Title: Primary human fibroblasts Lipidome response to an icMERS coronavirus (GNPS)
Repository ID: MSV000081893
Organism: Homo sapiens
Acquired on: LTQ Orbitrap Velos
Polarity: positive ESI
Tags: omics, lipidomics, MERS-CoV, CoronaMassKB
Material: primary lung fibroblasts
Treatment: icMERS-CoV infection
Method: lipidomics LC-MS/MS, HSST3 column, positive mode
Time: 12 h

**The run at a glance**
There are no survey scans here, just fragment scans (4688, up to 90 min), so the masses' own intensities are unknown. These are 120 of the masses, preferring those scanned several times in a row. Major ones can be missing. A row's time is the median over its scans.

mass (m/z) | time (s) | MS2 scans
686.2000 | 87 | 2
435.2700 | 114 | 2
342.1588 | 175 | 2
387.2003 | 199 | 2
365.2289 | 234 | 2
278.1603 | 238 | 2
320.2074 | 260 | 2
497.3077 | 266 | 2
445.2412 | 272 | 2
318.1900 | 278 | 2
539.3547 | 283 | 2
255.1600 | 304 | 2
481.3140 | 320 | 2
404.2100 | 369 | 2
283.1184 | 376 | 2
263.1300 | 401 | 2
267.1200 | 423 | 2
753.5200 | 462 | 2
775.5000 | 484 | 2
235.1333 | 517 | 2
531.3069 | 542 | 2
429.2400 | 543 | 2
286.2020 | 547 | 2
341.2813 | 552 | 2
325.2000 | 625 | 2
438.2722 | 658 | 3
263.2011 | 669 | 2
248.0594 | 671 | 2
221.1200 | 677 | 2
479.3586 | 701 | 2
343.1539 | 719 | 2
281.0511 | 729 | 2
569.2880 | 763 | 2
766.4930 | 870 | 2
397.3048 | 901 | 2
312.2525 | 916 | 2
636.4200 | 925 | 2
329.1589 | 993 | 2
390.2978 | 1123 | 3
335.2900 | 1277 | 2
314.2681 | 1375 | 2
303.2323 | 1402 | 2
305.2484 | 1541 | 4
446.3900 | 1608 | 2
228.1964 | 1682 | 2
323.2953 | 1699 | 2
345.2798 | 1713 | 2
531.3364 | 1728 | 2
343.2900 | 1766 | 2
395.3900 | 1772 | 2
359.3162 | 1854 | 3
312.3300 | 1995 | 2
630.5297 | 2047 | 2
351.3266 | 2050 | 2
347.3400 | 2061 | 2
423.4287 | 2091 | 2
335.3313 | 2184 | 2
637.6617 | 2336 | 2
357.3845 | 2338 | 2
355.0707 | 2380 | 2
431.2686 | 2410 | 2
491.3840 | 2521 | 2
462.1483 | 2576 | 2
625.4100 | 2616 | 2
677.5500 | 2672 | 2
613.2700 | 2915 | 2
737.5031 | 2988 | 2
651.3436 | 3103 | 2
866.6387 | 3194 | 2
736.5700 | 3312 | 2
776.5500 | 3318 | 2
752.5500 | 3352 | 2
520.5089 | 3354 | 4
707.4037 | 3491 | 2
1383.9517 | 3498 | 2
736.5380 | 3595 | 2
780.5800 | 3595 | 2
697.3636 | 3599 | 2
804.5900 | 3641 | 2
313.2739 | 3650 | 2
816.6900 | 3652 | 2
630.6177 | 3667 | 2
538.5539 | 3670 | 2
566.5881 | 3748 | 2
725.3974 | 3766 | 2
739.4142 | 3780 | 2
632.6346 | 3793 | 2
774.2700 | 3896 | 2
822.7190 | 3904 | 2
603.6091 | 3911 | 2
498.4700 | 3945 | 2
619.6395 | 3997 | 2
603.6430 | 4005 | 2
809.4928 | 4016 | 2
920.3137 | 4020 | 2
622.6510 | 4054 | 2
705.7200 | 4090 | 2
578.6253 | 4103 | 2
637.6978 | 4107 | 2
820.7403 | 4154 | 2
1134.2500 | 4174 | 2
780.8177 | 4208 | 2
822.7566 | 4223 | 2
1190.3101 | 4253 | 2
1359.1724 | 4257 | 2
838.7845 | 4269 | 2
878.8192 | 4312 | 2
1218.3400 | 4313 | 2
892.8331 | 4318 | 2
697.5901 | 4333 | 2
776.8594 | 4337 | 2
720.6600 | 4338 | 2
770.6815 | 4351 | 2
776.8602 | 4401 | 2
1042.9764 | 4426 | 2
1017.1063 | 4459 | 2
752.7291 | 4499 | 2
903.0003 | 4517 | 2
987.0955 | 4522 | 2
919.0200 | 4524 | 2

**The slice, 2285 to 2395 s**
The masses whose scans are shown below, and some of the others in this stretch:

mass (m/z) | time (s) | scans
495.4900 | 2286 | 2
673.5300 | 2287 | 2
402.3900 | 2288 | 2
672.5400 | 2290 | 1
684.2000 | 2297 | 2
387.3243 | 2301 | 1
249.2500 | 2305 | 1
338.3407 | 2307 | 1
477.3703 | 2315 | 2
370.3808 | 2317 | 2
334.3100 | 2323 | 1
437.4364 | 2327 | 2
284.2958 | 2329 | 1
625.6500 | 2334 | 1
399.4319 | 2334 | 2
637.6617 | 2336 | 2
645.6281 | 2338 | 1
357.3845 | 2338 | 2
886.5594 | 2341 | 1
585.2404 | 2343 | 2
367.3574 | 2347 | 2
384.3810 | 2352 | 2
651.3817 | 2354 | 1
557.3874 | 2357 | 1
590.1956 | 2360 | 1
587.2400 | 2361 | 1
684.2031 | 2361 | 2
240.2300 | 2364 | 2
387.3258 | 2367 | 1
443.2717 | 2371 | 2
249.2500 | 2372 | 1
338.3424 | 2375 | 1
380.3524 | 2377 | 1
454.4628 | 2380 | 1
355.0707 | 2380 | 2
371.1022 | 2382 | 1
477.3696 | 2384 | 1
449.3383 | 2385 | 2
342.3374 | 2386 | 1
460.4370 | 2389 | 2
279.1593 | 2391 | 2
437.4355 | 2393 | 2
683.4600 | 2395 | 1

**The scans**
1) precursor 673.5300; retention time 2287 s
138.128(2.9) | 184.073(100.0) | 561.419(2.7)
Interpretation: Fragments are those of a sphingomyelin. Mass fits SM 32:2;O2, C37H73N2O6P, as [M+H]+.
Annotated peaks: m/z 184.073 C5H15NO4P+

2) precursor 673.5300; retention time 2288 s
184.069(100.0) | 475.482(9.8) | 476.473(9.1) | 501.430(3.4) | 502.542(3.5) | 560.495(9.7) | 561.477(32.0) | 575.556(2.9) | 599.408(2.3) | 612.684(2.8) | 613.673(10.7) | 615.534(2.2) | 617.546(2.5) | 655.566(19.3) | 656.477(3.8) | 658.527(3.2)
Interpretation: Ion formula probably C37H74N2O6P+.

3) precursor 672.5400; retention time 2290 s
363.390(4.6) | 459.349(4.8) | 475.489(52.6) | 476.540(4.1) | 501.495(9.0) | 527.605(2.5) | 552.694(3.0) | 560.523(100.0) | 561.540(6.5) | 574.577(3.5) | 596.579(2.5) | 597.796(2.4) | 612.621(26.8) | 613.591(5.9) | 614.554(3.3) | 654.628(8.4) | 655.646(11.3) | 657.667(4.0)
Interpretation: Reads as inorganic or metal-containing ion. A better scan would help confirm this.

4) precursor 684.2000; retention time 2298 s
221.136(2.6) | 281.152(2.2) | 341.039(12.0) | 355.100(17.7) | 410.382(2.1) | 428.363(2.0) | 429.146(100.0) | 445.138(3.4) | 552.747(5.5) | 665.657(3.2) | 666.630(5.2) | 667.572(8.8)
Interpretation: Reads as siloxane background ion. A better scan would help confirm this.

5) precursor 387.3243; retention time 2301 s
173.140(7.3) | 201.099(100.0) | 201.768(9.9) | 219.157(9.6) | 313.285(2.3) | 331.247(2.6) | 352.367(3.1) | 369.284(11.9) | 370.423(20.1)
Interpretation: Composition C24H44NaO2+; not identified further. This ion alone may not settle the call. Some main peaks are unassigned, so the spectrum may be mixed.

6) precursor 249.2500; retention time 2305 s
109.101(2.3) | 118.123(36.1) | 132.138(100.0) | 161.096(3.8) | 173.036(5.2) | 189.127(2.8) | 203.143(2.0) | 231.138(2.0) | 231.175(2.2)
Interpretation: Unknown.

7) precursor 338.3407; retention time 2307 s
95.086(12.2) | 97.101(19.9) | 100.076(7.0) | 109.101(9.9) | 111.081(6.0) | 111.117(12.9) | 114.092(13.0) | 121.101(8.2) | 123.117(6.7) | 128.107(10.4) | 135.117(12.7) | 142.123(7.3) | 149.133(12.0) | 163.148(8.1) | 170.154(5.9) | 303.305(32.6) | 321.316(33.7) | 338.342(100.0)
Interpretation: A weak lead: FA 22:1 amide, C22H43NO, [M+H]+.
Annotated peaks: m/z 95.086 C7H11+ | m/z 97.101 C7H13+ | m/z 100.076 C5H10NO+ | m/z 109.101 C8H13+ | m/z 111.081 C7H11O+ | m/z 111.117 C8H15+ | m/z 114.092 C6H12NO+ | m/z 121.101 C9H13+ | m/z 123.117 C9H15+ | m/z 128.107 C7H14NO+ | m/z 135.117 C10H15+ | m/z 142.123 C8H16NO+ (loss of C14H28) | m/z 149.133 C11H17+ | m/z 163.148 C12H19+ | m/z 170.154 C10H20NO+ (loss of C12H24) | m/z 303.305 C22H39+ (loss of H2O + NH3) | m/z 321.316 C22H41O+ (loss of NH3) | m/z 338.342 C22H44NO+ precursor

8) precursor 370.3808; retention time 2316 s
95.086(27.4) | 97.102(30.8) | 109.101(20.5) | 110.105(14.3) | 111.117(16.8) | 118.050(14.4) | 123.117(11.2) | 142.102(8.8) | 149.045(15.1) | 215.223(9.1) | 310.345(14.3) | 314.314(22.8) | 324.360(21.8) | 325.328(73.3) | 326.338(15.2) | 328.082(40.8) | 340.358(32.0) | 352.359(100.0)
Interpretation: Ion formula probably C22H48N3O+. A better scan would help confirm this.

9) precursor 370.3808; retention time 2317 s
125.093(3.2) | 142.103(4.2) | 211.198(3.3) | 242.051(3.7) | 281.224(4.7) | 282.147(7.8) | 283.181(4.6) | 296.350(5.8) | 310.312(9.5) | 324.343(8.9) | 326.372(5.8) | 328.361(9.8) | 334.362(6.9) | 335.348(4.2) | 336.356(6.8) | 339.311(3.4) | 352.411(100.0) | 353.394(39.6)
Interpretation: Ion formula probably C22H48N3O+. A better scan would help confirm this. Some main peaks are unassigned, so the spectrum may be mixed.

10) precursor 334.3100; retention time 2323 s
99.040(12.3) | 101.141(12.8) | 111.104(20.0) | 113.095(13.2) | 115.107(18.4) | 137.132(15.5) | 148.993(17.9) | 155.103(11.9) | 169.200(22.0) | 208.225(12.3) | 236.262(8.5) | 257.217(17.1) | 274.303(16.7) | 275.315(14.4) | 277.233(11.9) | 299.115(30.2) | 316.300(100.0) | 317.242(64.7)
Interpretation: Ion formula probably C22H40NO+.

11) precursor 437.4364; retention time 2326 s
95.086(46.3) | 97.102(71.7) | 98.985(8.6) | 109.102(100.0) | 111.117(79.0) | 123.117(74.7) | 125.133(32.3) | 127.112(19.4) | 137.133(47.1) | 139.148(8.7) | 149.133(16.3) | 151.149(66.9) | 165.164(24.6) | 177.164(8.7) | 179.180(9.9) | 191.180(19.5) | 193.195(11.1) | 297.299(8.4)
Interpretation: Ion C29H57O2+, likely [M+H]+ of C29H56O2; structure open.
Annotated peaks: m/z 95.086 C7H11+ | m/z 97.102 C7H13+ | m/z 109.102 C8H13+ | m/z 111.117 C8H15+ | m/z 123.117 C9H15+ | m/z 125.133 C9H17+ | m/z 127.112 C8H15O+ | m/z 137.133 C10H17+ | m/z 139.148 C10H19+ | m/z 149.133 C11H17+ | m/z 151.149 C11H19+ | m/z 165.164 C12H21+ | m/z 177.164 C13H21+ | m/z 179.180 C13H23+ | m/z 191.180 C14H23+ | m/z 193.195 C14H25+

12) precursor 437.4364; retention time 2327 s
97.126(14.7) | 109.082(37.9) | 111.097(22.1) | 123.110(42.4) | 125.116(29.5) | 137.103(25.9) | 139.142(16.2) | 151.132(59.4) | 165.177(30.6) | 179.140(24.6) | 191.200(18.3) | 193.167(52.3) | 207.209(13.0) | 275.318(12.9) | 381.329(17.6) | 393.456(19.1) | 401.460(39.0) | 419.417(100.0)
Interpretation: Ion formula probably C29H57O2+. A better scan would help confirm this. Some main peaks are unassigned, so the spectrum may be mixed.

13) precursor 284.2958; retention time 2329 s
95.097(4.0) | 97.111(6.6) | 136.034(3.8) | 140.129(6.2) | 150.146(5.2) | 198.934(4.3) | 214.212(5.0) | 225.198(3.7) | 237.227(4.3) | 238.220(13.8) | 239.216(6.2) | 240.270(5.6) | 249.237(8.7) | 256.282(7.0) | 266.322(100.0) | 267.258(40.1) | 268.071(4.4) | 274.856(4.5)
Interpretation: Ion formula probably C18H38NO+. A better scan would help confirm this. Some main peaks are unassigned, so the spectrum may be mixed.

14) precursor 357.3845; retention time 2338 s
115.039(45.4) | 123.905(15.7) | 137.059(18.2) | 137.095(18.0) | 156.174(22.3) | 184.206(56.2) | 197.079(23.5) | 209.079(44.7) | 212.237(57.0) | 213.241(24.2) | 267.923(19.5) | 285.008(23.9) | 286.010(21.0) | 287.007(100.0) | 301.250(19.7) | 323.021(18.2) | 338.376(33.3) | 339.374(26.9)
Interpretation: Losses from the precursor: H2O to 339.374. By mass alone: 156.174 C10H22N+.

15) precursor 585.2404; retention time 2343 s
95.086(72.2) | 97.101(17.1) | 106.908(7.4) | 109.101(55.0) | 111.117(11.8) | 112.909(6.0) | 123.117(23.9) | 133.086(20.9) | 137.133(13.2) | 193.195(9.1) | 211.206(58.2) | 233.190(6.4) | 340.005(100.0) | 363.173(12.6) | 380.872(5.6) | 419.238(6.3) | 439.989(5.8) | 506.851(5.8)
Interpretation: By mass alone: 137.133 C10H17+, 123.117 C9H15+, 111.117 C8H15+, 109.101 C8H13+, 97.101 C7H13+, 95.086 C7H11+.

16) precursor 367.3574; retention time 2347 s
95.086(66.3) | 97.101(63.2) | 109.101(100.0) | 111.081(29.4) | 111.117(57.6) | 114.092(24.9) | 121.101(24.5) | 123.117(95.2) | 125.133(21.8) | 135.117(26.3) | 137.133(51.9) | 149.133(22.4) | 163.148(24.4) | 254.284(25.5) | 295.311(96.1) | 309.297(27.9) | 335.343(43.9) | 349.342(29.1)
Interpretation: Ion C24H47O2+, likely [M+H]+ of C24H46O2; structure open. A better scan would help confirm this.
Annotated peaks: m/z 95.086 C7H11+ | m/z 97.101 C7H13+ | m/z 109.101 C8H13+ | m/z 111.081 C7H11O+ | m/z 111.117 C8H15+ | m/z 121.101 C9H13+ | m/z 123.117 C9H15+ | m/z 125.133 C9H17+ | m/z 135.117 C10H15+ | m/z 137.133 C10H17+ | m/z 149.133 C11H17+ | m/z 163.148 C12H19+

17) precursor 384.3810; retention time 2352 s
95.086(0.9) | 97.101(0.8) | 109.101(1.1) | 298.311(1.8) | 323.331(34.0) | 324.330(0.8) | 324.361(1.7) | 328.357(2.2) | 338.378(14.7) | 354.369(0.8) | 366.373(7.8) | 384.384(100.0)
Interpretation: Ion C24H50NO2+, likely [M+H]+ of C24H49NO2; structure open.
Annotated peaks: m/z 298.311 C19H40NO+ (loss of C5H10O) | m/z 323.331 C22H43O+ (loss of C2H7NO) | m/z 324.361 C22H46N+ (loss of C2H4O2) | m/z 328.357 C21H46NO+ (loss of C3H4O) | m/z 338.378 C23H48N+ (loss of CH2O2) | m/z 366.373 C24H48NO+ (loss of H2O) | m/z 384.384 C24H50NO2+ precursor

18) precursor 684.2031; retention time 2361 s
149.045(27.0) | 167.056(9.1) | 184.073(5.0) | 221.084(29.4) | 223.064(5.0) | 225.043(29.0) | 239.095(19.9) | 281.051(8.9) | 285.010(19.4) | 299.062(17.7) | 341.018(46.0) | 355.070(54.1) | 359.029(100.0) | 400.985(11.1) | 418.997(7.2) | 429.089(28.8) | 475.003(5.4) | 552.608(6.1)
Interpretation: Reads as siloxane background ion.

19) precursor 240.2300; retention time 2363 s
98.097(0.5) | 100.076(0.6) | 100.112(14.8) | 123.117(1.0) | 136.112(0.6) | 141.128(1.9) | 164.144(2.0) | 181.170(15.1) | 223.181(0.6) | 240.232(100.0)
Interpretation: Ion formula probably C15H30NO+.

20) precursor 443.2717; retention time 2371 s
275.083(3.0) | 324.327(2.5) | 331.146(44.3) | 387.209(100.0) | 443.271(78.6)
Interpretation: Ion formula probably C27H40O3P+. Class: Benzene and substituted derivatives.
Annotated peaks: m/z 331.146 C19H24O3P+ (loss of C8H16) | m/z 387.209 C23H32O3P+ (loss of C4H8) | m/z 443.271 C27H40O3P+ precursor

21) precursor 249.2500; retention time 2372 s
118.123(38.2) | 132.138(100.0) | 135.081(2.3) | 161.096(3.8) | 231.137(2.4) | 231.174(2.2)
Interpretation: Not annotated.

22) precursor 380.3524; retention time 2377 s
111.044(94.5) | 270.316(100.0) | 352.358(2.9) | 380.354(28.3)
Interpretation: Ion C24H46NO2+, likely [M+H]+ of C24H45NO2; structure open.
Ranked candidates for C24H45NO2 [M+H]+: CCCCCCCCCCCCCCCCCCNCc1ccc(CO)o1 (in silico): 0.23 | other: 0.77
Annotated peaks: m/z 111.044 C6H7O2+ | m/z 270.316 C18H40N+ (loss of C6H6O2) | m/z 380.354 C24H46NO2+ precursor

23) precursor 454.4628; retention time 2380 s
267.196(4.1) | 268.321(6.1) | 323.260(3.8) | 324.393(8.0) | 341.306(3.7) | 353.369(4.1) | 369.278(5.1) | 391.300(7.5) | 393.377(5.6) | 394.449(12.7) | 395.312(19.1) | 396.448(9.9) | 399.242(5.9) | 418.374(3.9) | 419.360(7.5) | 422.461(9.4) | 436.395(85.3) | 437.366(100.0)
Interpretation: Ion formula probably C29H60NO2+. A better scan would help confirm this. Some main peaks are unassigned, so the spectrum may be mixed.

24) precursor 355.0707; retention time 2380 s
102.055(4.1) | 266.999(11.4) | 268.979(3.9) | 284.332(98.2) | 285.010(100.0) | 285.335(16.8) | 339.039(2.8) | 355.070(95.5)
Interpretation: Reads as siloxane background ion.

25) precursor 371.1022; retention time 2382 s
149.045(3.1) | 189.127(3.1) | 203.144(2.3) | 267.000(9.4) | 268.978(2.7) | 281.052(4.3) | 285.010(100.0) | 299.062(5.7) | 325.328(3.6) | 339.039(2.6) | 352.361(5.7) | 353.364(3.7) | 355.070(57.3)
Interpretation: Reads as siloxane background ion. A better scan would help confirm this.

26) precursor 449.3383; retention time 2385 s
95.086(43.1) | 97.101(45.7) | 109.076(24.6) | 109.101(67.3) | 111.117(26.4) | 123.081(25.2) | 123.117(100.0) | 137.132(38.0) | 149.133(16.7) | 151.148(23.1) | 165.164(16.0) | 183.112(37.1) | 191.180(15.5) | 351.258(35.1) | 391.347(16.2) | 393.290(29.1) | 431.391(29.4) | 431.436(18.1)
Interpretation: Formula candidates: C26H45N2O4+ 0.26. By mass alone: 149.133 C11H17+, 123.117 C9H15+, 111.117 C8H15+, 109.101 C8H13+, 109.076 C6H9N2+, 97.101 C7H13+, 95.086 C7H11+.

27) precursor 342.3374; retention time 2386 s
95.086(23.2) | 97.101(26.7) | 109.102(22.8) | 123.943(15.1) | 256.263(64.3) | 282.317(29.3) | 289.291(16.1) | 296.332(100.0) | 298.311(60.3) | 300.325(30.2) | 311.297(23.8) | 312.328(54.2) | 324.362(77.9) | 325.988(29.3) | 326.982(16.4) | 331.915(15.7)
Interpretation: Ion C21H44NO2+, likely [M+H]+ of C21H43NO2; structure open.
Ranked candidates for C21H43NO2 [M+H]+: CCCCCCCCCCCCCCCNC(CC(C)C)C(=O)O: 0.14 | CCCCCCCCCCCCCCCNC(C(=O)O)C(C)CC: 0.09 | other: 0.77
Annotated peaks: m/z 95.086 C7H11+ | m/z 97.101 C7H13+ | m/z 109.102 C8H13+ | m/z 256.263 C16H34NO+ (loss of C5H10O) | m/z 282.317 C19H40N+ (loss of C2H4O2) | m/z 289.291 C21H37+ (loss of 2 H2O + NH3) | m/z 296.332 C20H42N+ (loss of CH2O2) | m/z 298.311 C19H40NO+ (loss of C2H4O) | m/z 300.325 C19H42NO+ (loss of C2H2O) | m/z 311.297 C20H39O2+ (loss of CH5N) | m/z 312.328 C20H42NO+ (loss of CH2O)

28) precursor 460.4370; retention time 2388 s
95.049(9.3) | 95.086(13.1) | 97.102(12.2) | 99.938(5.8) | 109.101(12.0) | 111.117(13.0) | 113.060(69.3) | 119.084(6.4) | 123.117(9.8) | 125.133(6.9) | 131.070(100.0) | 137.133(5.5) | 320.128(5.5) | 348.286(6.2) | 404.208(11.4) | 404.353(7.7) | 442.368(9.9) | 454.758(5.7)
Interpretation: Formula candidates: C27H58NO4+ 0.29. By mass alone: 125.133 C9H17+, 111.117 C8H15+, 97.102 C7H13+, 95.086 C7H11+.

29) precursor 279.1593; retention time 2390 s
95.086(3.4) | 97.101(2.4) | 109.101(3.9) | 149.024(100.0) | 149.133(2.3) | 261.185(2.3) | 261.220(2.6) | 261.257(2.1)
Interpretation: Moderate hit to Dibutyl phthalate, CCCCOC(=O)c1ccccc1C(=O)OCCCC; C16H22O4 as [M+H]+. The formula is firmer than the structure.
Annotated peaks: m/z 95.086 C7H11+ (loss of C9H12O4) | m/z 109.101 C8H13+ (loss of C8H10O4) | m/z 149.024 C8H5O3+ (loss of C8H18O)

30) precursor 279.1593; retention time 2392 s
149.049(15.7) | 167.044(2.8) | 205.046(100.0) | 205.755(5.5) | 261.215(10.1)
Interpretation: Composition C16H23O4+; not identified further. A better scan would help confirm this. Some main peaks are unassigned, so the spectrum may be mixed.

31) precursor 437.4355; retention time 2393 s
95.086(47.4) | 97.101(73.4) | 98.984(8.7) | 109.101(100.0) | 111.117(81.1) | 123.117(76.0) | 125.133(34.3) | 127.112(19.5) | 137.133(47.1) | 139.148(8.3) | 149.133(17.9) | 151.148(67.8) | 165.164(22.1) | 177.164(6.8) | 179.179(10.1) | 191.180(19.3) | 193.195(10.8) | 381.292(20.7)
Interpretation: Ion C29H57O2+, likely [M+H]+ of C29H56O2; structure open.
Annotated peaks: m/z 95.086 C7H11+ | m/z 97.101 C7H13+ | m/z 109.101 C8H13+ | m/z 111.117 C8H15+ | m/z 123.117 C9H15+ | m/z 125.133 C9H17+ | m/z 127.112 C8H15O+ | m/z 137.133 C10H17+ | m/z 139.148 C10H19+ | m/z 149.133 C11H17+ | m/z 151.148 C11H19+ | m/z 165.164 C12H21+ | m/z 177.164 C13H21+ | m/z 179.179 C13H23+ | m/z 191.180 C14H23+ | m/z 193.195 C14H25+

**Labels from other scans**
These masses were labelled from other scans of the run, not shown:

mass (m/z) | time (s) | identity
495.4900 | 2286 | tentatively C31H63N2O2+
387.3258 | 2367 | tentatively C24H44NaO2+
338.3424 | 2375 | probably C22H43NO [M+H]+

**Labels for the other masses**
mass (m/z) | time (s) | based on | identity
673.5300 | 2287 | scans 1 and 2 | SM 32:2;O2, C37H73N2O6P [M+H]+
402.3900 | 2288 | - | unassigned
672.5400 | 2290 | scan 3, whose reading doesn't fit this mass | unassigned
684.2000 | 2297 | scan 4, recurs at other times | probably a siloxane background ion (perhaps background, or a peak's tail)
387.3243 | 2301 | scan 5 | probably C24H44NaO2+ (the spectrum may be mixed)
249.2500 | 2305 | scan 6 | unassigned
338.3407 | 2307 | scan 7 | tentatively FA 22:1 amide, C22H43NO [M+H]+, usually a lab contaminant
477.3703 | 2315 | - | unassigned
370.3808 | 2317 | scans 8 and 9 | tentatively C22H48N3O+
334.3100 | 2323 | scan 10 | tentatively C22H40NO+
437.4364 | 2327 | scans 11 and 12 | probably C29H56O2 [M+H]+
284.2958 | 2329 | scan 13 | tentatively C18H38NO+ (the spectrum may be mixed)
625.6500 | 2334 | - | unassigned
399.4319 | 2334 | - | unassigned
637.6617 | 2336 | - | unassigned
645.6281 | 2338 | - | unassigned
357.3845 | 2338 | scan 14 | unassigned
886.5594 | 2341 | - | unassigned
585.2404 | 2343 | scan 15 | unassigned
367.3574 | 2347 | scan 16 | probably C24H46O2 [M+H]+
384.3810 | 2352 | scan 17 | probably C24H49NO2 [M+H]+
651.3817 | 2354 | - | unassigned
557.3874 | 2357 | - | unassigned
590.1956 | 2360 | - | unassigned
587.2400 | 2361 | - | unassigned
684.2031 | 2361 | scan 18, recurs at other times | probably a siloxane background ion (perhaps background, or a peak's tail)
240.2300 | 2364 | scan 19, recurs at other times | tentatively C15H30NO+ (perhaps background, or a peak's tail)
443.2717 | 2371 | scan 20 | tentatively C27H40O3P+
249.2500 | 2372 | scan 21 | unassigned
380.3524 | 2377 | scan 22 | probably C24H45NO2 [M+H]+
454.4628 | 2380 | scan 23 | tentatively C29H60NO2+ (the spectrum may be mixed)
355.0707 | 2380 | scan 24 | probably a siloxane background ion
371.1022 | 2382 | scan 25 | probably a siloxane background ion
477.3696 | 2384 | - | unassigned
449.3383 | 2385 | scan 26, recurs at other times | unassigned (perhaps background, or a peak's tail)
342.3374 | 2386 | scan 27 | probably C21H43NO2 [M+H]+
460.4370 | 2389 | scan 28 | unassigned
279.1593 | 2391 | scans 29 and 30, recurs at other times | tentatively Dibutyl phthalate or an isomer, C16H22O4 [M+H]+, usually a lab contaminant (perhaps background, or a peak's tail)
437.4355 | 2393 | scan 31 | probably C29H56O2 [M+H]+
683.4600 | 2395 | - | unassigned